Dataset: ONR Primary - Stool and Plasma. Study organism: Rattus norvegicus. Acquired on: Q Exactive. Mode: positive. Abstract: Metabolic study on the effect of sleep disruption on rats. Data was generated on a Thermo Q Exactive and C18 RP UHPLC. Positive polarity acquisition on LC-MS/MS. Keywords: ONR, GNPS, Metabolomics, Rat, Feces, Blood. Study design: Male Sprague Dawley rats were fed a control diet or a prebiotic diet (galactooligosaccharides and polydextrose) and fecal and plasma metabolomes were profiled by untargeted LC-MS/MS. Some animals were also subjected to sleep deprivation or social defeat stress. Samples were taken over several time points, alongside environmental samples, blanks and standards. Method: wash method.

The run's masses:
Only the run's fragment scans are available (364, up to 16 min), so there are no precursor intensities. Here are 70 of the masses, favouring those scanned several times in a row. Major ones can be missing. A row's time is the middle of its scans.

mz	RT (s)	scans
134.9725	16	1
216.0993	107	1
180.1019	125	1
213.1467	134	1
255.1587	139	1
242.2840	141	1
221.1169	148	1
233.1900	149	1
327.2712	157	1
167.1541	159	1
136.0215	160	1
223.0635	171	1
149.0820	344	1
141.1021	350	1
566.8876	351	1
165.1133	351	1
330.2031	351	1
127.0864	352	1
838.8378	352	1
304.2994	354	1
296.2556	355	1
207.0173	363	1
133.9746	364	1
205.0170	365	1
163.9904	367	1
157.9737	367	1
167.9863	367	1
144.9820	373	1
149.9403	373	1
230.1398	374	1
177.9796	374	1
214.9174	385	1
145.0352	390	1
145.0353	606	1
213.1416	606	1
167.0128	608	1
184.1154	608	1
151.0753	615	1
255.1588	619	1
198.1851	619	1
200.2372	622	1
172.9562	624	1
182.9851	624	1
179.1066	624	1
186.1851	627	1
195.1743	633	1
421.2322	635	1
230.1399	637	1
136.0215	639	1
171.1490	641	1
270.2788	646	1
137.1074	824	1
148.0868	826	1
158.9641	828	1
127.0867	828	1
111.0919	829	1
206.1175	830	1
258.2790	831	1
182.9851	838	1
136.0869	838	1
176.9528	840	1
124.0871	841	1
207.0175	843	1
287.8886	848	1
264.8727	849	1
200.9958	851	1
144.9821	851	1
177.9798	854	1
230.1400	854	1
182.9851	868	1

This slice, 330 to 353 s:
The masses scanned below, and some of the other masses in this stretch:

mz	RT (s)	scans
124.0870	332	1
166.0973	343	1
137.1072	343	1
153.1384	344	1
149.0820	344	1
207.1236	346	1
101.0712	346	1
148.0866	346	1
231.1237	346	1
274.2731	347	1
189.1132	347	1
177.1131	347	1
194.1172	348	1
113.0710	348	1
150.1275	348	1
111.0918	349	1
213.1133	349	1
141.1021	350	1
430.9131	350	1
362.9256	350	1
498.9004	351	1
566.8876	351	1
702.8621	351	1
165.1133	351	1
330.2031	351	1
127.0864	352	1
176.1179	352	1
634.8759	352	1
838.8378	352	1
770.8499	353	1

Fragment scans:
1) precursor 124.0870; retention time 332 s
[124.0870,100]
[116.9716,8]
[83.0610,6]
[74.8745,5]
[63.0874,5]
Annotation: Ion formula probably C6H10N3+.

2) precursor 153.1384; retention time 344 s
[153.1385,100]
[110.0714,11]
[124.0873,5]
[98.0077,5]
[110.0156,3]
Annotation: Ion formula C9H17N2+; adduct and structure open. This scan alone may not settle the call.

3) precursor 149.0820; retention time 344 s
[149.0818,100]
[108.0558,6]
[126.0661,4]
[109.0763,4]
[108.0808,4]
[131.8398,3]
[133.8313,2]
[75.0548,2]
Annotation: Ion formula C7H9N4+; adduct and structure open. This scan alone may not settle the call.

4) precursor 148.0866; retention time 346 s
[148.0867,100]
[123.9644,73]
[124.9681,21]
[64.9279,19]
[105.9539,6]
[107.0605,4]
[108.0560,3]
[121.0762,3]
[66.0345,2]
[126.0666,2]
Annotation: Ion formula probably C8H10N3+. Much of the strong signal is not assigned to this ion.

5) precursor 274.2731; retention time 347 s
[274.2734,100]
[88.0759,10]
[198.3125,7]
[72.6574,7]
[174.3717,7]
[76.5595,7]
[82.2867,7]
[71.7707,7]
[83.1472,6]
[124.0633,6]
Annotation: Ion formula C16H36NO2+; adduct and structure open. This scan alone may not settle the call.

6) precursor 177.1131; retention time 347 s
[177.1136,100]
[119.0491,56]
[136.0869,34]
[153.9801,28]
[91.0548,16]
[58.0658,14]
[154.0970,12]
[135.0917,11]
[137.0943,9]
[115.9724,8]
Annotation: Ion formula probably C9H13N4+.

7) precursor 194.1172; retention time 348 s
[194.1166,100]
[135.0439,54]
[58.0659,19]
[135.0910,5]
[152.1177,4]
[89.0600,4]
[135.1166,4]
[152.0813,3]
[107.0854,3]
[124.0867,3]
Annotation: Tentatively (4-carboxyphenyl)methyl-trimethylazanium, C[N+](C)(C)Cc1ccc(C(=O)O)cc1 or a related isomer (C11H16NO2, [M]+).
Assigned peaks: 58.0659 C3H8N+ | 107.0854 C8H11+ | 135.0439 C8H7O2+ | 135.1166 C10H15+ | 194.1166 precursor
Possible structures for C11H16NO2 [M]+ (probability): (4-carboxyphenyl)methyl-trimethylazanium, C[N+](C)(C)Cc1ccc(C(=O)O)cc1 (0.33) | (3-carboxyphenyl)methyl-trimethylazanium, C[N+](C)(C)Cc1cccc(C(=O)O)c1 (0.06) | something else (0.61)

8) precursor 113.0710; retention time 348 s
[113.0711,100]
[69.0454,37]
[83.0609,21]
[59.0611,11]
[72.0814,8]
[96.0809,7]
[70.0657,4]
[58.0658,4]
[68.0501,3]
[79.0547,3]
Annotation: C5H9N2O+; most likely C5H8N2O as [M+H]+. No structure assigned.
Assigned peaks: 58.0658 C3H8N+ | 59.0611 C2H7N2+ | 68.0501 C4H6N+ | 69.0454 C3H5N2+ | 70.0657 C4H8N+ | 83.0609 C4H7N2+ | 113.0711 precursor

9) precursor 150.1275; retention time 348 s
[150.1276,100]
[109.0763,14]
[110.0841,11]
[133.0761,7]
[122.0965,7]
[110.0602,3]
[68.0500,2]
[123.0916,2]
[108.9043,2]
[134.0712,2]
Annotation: Ion formula C10H16N+; adduct and structure open.

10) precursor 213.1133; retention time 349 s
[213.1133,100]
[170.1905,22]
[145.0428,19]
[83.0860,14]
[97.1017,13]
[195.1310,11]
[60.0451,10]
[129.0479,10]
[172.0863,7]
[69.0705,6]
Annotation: Ion formula probably C12H13N4+. This ion alone may not settle the call.

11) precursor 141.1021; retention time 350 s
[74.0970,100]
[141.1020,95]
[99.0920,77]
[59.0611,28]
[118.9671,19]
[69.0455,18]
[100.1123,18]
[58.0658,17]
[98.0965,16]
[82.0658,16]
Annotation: C7H13N2O+; most likely C7H12N2O as [M+H]+. No structure assigned.
Assigned peaks: 58.0658 C3H8N+ | 59.0611 C2H7N2+ | 69.0455 C3H5N2+ | 74.0970 C4H12N+ | 82.0658 C5H8N+ | 98.0965 C6H12N+ | 99.0920 C5H11N2+ | 141.1020 precursor

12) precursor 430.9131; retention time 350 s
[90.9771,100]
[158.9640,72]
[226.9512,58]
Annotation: Likely salt cluster ion.

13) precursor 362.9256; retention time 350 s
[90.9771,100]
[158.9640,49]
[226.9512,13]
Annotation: Likely salt cluster ion.

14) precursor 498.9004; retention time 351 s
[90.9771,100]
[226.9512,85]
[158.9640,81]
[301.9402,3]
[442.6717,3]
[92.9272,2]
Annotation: Likely salt cluster ion.

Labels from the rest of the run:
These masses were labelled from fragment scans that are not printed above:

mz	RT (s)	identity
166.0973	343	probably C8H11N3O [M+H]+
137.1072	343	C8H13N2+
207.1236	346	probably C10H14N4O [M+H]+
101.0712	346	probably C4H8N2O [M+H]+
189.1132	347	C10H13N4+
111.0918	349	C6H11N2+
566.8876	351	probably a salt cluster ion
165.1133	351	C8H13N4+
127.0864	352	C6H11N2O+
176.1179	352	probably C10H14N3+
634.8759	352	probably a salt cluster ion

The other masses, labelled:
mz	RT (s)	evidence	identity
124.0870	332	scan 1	tentatively C6H10N3+
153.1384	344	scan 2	probably C9H17N2+
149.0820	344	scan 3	probably C7H9N4+
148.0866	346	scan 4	tentatively C8H10N3+ (the spectrum may be mixed)
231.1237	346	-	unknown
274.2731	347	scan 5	probably C16H36NO2+
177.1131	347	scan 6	tentatively C9H13N4+
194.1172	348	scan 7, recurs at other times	tentatively (4-carboxyphenyl)methyl-trimethylazanium or an isomer, C11H16NO2 [M]+, usually a lab contaminant (perhaps background, or a peak's tail)
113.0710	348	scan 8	probably C5H8N2O [M+H]+
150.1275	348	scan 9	probably C10H16N+
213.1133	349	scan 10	tentatively C12H13N4+
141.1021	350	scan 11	probably C7H12N2O [M+H]+
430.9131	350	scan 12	probably a salt cluster ion
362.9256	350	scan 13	probably a salt cluster ion
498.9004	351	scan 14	probably a salt cluster ion
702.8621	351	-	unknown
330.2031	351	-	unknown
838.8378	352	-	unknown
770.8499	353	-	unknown